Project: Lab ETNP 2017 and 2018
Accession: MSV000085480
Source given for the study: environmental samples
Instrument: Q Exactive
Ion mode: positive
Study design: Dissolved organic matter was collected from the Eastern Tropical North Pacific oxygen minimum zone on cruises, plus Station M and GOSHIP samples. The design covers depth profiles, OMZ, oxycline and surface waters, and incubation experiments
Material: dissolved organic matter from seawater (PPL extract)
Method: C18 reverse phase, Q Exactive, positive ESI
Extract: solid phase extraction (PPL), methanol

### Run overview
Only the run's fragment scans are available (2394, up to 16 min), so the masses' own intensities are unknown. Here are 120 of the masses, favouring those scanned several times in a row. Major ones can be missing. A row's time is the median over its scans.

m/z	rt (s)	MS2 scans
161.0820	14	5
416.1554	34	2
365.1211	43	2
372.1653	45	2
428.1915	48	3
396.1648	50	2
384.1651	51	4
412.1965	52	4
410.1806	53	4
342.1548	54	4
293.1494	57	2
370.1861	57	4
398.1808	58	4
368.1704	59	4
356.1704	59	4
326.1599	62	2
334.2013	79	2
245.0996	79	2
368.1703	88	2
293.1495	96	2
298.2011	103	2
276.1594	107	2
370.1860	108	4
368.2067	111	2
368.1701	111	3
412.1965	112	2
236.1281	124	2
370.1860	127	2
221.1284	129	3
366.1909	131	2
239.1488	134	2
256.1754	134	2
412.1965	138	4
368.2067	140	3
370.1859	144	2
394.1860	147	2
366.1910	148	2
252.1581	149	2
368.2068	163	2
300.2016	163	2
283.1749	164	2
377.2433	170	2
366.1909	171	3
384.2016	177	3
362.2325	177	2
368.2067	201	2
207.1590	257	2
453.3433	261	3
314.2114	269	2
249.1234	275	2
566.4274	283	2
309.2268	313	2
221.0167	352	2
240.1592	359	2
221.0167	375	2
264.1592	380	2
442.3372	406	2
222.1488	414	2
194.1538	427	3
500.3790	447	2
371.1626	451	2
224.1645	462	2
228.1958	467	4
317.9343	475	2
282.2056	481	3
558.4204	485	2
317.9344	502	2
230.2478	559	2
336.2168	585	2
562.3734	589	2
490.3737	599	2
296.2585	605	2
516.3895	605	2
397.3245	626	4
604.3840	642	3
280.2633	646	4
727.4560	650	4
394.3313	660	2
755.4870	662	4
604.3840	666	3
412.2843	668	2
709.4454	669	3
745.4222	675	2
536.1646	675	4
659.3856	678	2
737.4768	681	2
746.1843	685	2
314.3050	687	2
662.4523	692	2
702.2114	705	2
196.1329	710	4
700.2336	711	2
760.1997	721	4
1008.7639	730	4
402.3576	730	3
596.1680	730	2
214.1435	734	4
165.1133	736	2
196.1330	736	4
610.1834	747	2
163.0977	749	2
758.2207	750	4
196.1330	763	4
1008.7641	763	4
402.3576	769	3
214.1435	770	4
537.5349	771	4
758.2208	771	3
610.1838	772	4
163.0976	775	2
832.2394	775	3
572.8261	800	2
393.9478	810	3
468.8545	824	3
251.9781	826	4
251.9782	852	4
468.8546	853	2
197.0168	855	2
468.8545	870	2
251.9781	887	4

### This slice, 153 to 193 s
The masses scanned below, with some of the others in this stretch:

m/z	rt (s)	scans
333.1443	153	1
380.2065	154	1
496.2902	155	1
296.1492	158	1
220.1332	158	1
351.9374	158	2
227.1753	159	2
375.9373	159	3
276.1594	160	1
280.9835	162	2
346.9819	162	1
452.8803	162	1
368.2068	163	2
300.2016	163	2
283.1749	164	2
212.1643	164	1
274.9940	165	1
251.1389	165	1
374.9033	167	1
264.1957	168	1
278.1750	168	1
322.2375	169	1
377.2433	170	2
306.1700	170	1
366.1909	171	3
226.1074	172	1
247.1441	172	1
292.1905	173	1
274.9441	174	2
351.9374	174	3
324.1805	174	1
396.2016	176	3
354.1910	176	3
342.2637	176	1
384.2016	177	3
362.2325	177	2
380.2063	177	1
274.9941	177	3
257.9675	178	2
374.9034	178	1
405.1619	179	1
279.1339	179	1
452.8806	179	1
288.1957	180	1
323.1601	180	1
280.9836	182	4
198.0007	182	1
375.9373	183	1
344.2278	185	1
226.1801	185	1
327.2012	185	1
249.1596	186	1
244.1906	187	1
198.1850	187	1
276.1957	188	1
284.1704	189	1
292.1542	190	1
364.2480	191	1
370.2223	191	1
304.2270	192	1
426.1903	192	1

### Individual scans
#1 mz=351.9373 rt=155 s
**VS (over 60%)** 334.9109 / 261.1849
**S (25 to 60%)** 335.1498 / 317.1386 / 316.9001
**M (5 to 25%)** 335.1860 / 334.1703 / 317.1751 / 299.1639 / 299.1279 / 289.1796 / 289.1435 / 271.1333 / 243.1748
Neutral losses: NH3 to 334.9109, H2O + NH3 to 316.9001. No confident formula. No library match.

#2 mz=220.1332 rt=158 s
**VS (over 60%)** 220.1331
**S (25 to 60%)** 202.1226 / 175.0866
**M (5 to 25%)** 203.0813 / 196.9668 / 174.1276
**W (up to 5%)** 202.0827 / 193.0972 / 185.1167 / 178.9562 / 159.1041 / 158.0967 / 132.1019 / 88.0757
C13H18NO2+; most likely C13H17NO2 as [M+H]+. No structure assigned.

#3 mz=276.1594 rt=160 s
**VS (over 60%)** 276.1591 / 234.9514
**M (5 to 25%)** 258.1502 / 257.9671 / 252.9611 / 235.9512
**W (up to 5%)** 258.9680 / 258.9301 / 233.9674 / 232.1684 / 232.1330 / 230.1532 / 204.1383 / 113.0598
Ion formula C16H22NO3+; adduct and structure open. This scan alone may not settle the call. Some main peaks are unassigned, so the spectrum may be mixed.

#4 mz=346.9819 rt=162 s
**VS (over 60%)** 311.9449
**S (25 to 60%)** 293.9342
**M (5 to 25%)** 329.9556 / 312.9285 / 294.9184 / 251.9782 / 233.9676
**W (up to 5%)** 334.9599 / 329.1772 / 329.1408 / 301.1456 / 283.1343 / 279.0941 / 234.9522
Reads as inorganic or metal-containing ion.

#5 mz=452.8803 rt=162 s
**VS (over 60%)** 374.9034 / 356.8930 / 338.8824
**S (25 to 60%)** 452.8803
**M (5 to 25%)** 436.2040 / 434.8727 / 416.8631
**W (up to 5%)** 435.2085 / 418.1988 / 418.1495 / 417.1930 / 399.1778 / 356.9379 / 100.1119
Reads as inorganic or metal-containing ion.

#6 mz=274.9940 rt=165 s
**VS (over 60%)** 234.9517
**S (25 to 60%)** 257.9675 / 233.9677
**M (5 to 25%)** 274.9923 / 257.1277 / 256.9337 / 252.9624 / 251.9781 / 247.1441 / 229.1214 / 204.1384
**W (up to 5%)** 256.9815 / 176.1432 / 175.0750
Reads as inorganic or metal-containing ion.

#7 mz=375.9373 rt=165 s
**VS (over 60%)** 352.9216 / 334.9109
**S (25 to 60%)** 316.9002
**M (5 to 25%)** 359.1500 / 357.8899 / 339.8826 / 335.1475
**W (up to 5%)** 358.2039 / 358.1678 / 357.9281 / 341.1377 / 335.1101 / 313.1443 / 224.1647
Reads as inorganic or metal-containing ion.

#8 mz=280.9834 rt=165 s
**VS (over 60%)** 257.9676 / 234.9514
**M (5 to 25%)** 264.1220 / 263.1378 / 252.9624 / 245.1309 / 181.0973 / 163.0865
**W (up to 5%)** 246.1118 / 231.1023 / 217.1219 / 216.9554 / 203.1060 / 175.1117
Reads as inorganic or metal-containing ion. This scan alone may not settle the call.

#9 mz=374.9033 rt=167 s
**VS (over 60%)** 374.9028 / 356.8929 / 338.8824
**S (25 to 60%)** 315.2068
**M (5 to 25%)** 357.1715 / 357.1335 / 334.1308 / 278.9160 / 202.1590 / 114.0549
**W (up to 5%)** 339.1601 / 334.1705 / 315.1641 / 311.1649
Reads as inorganic or metal-containing ion.

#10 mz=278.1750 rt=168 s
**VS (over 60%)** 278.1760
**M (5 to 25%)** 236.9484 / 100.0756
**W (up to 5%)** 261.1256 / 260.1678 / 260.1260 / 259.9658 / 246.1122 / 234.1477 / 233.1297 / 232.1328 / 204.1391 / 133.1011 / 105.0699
Best ion formula, uncertain: C16H24NO3+.

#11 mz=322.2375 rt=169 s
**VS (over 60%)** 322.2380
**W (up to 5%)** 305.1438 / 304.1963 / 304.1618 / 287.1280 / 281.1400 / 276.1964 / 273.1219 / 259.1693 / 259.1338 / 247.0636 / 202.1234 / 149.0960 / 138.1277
Best ion formula, uncertain: C19H32NO3+.

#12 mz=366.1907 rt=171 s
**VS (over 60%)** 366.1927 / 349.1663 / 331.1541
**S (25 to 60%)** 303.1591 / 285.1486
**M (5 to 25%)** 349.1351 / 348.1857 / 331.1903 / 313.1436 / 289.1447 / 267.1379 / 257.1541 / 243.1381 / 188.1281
C19H28NO6+; most likely C19H24O6 as [M+NH4]+. No structure assigned.
Assigned peaks:
  366.1927 C19H28NO6+ (precursor)
  331.1541 C19H23O5+ loss of H2O + NH3
  313.1436 C19H21O4+ loss of 2 H2O + NH3
  303.1591 C18H23O4+ loss of CH5NO2
  285.1486 C18H21O3+
  267.1379 C18H19O2+
  257.1541 C17H21O2+
  243.1381 C16H19O2+
  188.1281 C9H18NO3+

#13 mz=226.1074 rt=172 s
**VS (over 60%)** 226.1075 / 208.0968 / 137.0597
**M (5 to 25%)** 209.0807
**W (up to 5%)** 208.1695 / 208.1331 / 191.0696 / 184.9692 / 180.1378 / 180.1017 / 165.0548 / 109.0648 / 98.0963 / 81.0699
C11H16NO4+; most likely C11H15NO4 as [M+H]+. No structure assigned.
Assigned peaks:
  226.1075 C11H16NO4+ (precursor)
  209.0807 C11H13O4+ loss of NH3
  208.0968 C11H14NO3+ loss of H2O
  180.1017 C10H14NO2+ loss of CH2O2
  165.0548 C9H9O3+ loss of C2H7NO
  137.0597 C8H9O2+ loss of C3H7NO2
  98.0963 C6H12N+

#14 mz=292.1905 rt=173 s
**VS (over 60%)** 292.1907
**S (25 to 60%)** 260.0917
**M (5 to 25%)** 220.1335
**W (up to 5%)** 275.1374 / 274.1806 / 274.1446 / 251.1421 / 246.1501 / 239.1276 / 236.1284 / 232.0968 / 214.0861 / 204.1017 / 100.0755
C17H26NO3+; most likely C17H25NO3 as [M+H]+. No structure assigned.

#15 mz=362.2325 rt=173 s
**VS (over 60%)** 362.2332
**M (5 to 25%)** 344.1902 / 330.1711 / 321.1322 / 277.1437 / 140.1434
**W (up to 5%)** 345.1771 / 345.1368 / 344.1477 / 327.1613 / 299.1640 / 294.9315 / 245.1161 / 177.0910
Best ion formula, uncertain: C21H32NO4+.

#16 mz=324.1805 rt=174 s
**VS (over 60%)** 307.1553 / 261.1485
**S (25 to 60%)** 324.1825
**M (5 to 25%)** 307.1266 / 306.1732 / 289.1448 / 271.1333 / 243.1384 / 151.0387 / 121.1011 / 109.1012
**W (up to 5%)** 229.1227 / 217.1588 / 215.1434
C17H26NO5+; most likely C17H22O5 as [M+NH4]+. No structure assigned.

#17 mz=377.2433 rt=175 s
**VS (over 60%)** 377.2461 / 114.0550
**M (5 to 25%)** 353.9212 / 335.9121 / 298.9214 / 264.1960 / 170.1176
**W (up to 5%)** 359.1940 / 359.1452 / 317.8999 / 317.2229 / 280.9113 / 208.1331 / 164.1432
Tentative formulas, best first: C21H33N2O4+, score 0.92. Top candidate: [M+H]+ of C21H32N2O4. If C21H33N2O4+: peaks explained: 317.2229 C19H29N2O2+, 264.1960 C16H26NO2+, 170.1176 C9H16NO2+, 164.1432 C11H18N+, 114.0550 C5H8NO2+. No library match.

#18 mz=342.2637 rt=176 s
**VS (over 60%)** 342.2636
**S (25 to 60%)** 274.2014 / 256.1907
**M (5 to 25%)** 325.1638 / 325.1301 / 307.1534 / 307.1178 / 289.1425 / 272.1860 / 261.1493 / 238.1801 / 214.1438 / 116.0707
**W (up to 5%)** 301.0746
Best ion formula, uncertain: C19H36NO4+.
Assigned peaks:
  342.2636 C19H36NO4+ (precursor)
  274.2014 C14H28NO4+ loss of C5H8
  272.1860 C14H26NO4+ loss of C5H10
  256.1907 C14H26NO3+ loss of C5H10O
  238.1801 C14H24NO2+
  214.1438 C11H20NO3+
  116.0707 C5H10NO2+

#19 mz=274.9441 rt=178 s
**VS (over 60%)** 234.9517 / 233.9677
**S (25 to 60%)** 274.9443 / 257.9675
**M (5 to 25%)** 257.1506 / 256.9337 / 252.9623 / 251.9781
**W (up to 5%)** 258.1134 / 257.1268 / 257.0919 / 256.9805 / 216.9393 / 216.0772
Reads as inorganic or metal-containing ion.

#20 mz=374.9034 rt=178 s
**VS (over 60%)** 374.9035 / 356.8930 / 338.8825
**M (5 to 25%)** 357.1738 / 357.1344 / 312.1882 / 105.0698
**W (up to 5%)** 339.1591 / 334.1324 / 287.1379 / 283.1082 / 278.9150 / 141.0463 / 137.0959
Reads as inorganic or metal-containing ion.

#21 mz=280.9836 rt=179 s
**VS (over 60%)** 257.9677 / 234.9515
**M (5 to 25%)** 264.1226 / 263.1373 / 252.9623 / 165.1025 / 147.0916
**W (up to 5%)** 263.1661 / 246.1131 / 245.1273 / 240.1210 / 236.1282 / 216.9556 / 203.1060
Reads as inorganic or metal-containing ion. This scan alone may not settle the call.

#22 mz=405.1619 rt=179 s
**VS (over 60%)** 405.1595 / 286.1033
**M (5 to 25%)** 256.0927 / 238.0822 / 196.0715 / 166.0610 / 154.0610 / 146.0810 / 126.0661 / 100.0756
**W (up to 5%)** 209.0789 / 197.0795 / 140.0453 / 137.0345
Fragments with one fitting formula: 154.0610 C6H8N3O2+, 146.0810 C6H12NO3+, 126.0661 C5H8N3O+, 100.0756 C5H10NO+. Tentative formulas, best first: C15H25N4O9+, score 0.23. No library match.

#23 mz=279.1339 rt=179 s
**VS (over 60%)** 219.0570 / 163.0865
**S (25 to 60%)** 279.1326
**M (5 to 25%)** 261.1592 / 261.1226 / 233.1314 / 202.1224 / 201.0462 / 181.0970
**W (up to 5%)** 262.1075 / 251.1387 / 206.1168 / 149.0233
Best ion formula, uncertain: C14H19N2O4+.
Assigned peaks:
  279.1326 C14H19N2O4+ (precursor)
  261.1226 C14H17N2O3+ loss of H2O
  202.1224 C13H16NO+ loss of CH3NO3
  181.0970 C9H13N2O2+ loss of C5H6O2
  163.0865 C9H11N2O+

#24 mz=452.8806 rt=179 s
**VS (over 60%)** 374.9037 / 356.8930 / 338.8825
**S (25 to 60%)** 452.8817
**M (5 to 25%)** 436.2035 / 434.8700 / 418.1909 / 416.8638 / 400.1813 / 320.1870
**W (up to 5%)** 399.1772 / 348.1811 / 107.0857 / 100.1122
Reads as inorganic or metal-containing ion.

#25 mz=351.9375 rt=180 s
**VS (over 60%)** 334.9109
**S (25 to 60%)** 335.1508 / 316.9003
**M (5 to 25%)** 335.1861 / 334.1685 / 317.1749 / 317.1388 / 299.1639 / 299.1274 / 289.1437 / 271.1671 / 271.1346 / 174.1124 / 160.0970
Neutral losses: NH3 to 334.9109, H2O + NH3 to 316.9003. No confident formula. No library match.

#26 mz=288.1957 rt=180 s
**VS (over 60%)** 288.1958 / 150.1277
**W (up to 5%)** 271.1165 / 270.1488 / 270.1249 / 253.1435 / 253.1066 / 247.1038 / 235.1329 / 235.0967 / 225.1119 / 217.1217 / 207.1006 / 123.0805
Ion formula C18H26NO2+; adduct and structure open.
Assigned peaks:
  288.1958 C18H26NO2+ (precursor)
  150.1277 C10H16N+

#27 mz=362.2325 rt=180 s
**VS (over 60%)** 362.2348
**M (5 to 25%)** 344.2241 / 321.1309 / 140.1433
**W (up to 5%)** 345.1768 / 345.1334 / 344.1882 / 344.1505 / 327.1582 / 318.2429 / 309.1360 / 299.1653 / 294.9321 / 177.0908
Neutral losses: CO2 to 318.2429. Fragments with one fitting formula: 140.1433 C9H18N+. No confident formula. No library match.

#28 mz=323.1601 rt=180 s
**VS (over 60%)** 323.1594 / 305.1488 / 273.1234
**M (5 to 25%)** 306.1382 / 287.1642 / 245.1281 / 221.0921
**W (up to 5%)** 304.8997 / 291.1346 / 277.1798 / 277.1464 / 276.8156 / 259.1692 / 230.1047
C16H23N2O5+; most likely C16H22N2O5 as [M+H]+. No structure assigned.
Assigned peaks:
  323.1594 C16H23N2O5+ (precursor)
  305.1488 C16H21N2O4+ loss of H2O
  291.1346 C15H19N2O4+ loss of CH4O
  273.1234 C15H17N2O3+
  245.1281 C14H17N2O2+ loss of C2H6O3
  221.0921 C11H13N2O3+

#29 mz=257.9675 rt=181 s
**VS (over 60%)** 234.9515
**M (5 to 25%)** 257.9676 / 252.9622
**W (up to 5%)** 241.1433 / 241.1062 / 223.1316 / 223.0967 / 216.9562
Reads as inorganic or metal-containing ion.

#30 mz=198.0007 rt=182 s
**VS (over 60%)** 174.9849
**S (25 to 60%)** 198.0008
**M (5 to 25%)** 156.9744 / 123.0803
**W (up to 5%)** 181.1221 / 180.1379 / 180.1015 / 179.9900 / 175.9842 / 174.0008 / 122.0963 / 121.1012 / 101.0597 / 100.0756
Reads as metal adduct ion.

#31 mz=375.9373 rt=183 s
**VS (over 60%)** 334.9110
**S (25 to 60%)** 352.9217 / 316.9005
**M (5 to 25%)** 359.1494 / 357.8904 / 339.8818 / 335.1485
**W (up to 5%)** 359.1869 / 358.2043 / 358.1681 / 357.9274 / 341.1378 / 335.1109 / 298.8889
Reads as inorganic or metal-containing ion.

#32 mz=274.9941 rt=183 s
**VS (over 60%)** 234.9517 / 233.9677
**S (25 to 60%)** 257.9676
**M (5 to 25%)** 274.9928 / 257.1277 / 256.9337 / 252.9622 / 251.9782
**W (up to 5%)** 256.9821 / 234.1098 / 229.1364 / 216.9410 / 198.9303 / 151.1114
Reads as inorganic or metal-containing ion.

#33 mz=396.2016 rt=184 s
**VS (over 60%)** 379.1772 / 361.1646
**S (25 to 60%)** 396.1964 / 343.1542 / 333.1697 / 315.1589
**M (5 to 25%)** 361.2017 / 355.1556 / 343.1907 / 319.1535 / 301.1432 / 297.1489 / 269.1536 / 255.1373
C20H30NO7+; most likely C20H26O7 as [M+NH4]+. No structure assigned.
Assigned peaks:
  361.1646 C20H25O6+ loss of H2O + NH3
  343.1542 C20H23O5+ loss of 2 H2O + NH3
  333.1697 C19H25O5+ loss of CH5NO2
  319.1535 C18H23O5+ loss of C2H7NO2
  315.1589 C19H23O4+
  301.1432 C18H21O4+
  297.1489 C19H21O3+
  269.1536 C18H21O2+
  255.1373 C17H19O2+

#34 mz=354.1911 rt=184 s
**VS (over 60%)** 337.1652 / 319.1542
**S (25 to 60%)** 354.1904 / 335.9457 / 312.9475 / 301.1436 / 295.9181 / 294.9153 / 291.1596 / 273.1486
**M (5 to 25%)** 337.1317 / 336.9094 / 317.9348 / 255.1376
C18H28NO6+; most likely C18H24O6 as [M+NH4]+. No structure assigned.
Assigned peaks:
  354.1904 C18H28NO6+ (precursor)
  337.1652 C18H25O6+ loss of NH3
  319.1542 C18H23O5+ loss of H2O + NH3
  301.1436 C18H21O4+ loss of 2 H2O + NH3
  291.1596 C17H23O4+ loss of CH5NO2
  273.1486 C17H21O3+
  255.1376 C17H19O2+

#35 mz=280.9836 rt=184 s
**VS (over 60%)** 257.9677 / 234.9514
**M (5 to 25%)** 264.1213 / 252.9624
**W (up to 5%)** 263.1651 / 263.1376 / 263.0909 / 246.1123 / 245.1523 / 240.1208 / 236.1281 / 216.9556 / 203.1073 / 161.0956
Reads as inorganic or metal-containing ion. This scan alone may not settle the call.

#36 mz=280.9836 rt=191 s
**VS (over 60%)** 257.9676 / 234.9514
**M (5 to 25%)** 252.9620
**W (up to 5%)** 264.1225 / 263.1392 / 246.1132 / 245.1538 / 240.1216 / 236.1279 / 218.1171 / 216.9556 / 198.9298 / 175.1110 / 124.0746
Reads as inorganic or metal-containing ion. This scan alone may not settle the call.

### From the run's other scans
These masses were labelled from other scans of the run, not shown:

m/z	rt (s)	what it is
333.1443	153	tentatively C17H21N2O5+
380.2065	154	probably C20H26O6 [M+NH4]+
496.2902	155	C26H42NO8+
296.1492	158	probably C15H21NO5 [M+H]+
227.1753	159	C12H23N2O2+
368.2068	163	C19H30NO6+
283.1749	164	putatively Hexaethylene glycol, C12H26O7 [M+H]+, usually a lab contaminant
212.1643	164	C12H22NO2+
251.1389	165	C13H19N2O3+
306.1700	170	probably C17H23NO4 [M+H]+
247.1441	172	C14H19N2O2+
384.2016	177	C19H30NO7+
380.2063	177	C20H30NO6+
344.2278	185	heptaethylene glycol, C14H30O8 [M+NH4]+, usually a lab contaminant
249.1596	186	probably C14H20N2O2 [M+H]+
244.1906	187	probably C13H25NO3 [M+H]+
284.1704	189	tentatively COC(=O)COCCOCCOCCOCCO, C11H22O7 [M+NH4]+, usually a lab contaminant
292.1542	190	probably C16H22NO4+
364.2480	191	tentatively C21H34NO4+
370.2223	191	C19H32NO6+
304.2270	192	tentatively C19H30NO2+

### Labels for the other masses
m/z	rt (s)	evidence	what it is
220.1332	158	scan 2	probably C13H17NO2 [M+H]+
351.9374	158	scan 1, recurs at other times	unknown (perhaps background, or a peak's tail)
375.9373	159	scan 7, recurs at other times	probably an inorganic or metal-containing ion (perhaps background, or a peak's tail)
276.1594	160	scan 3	probably C16H22NO3+ (the spectrum may be mixed)
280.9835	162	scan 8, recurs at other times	probably an inorganic or metal-containing ion (perhaps background, or a peak's tail)
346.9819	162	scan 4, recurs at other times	probably an inorganic or metal-containing ion (perhaps background, or a peak's tail)
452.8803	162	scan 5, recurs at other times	probably an inorganic or metal-containing ion (perhaps background, or a peak's tail)
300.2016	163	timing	probably [M+NH4]+ of the molecule that gives 283.1749 (putatively Hexaethylene glycol), usually a lab contaminant
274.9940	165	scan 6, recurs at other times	probably an inorganic or metal-containing ion (perhaps background, or a peak's tail)
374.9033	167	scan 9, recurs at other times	probably an inorganic or metal-containing ion (perhaps background, or a peak's tail)
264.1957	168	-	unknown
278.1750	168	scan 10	tentatively C16H24NO3+
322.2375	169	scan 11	tentatively C19H32NO3+
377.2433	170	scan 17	unknown
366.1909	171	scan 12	probably C19H24O6 [M+NH4]+
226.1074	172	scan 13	probably C11H15NO4 [M+H]+
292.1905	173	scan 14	probably C17H25NO3 [M+H]+
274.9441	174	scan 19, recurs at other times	probably an inorganic or metal-containing ion (perhaps background, or a peak's tail)
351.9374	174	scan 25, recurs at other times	unknown (perhaps background, or a peak's tail)
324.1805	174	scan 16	probably C17H22O5 [M+NH4]+
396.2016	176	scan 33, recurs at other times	probably C20H26O7 [M+NH4]+ (perhaps background, or a peak's tail)
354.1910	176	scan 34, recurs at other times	probably C18H24O6 [M+NH4]+ (perhaps background, or a peak's tail)
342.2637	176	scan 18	tentatively C19H36NO4+
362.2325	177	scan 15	tentatively C21H32NO4+
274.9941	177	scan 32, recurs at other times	probably an inorganic or metal-containing ion (perhaps background, or a peak's tail)
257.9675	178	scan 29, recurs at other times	probably an inorganic or metal-containing ion (perhaps background, or a peak's tail)
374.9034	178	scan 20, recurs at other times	probably an inorganic or metal-containing ion (perhaps background, or a peak's tail)
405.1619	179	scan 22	unknown
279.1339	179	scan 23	tentatively C14H19N2O4+
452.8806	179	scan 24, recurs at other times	probably an inorganic or metal-containing ion (perhaps background, or a peak's tail)
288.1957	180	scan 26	C18H26NO2+
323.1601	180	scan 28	probably C16H22N2O5 [M+H]+
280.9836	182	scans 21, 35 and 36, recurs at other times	probably an inorganic or metal-containing ion (perhaps background, or a peak's tail)
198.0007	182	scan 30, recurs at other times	probably a metal adduct ion (perhaps background, or a peak's tail)
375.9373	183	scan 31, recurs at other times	probably an inorganic or metal-containing ion (perhaps background, or a peak's tail)
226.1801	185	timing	probably [M+H-H2O]+ of the molecule that gives 244.1906 (C13H25NO3)
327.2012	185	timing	probably [M+H]+ of the molecule that gives 344.2278 (heptaethylene glycol), usually a lab contaminant
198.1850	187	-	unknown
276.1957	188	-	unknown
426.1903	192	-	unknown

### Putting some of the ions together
- At 164 s, 2 masses probably come from one molecule, putatively Hexaethylene glycol (C12H26O7), usually a lab contaminant: 283.1749 [M+H]+ and 300.2016 [M+NH4]+.
- At 185 s, 2 masses probably come from one molecule, heptaethylene glycol (C14H30O8), usually a lab contaminant: 344.2278 [M+NH4]+ and 327.2012 [M+H]+.
- At 187 s, 2 masses probably come from one molecule, C13H25NO3: 244.1906 [M+H]+ and 226.1801 [M+H-H2O]+.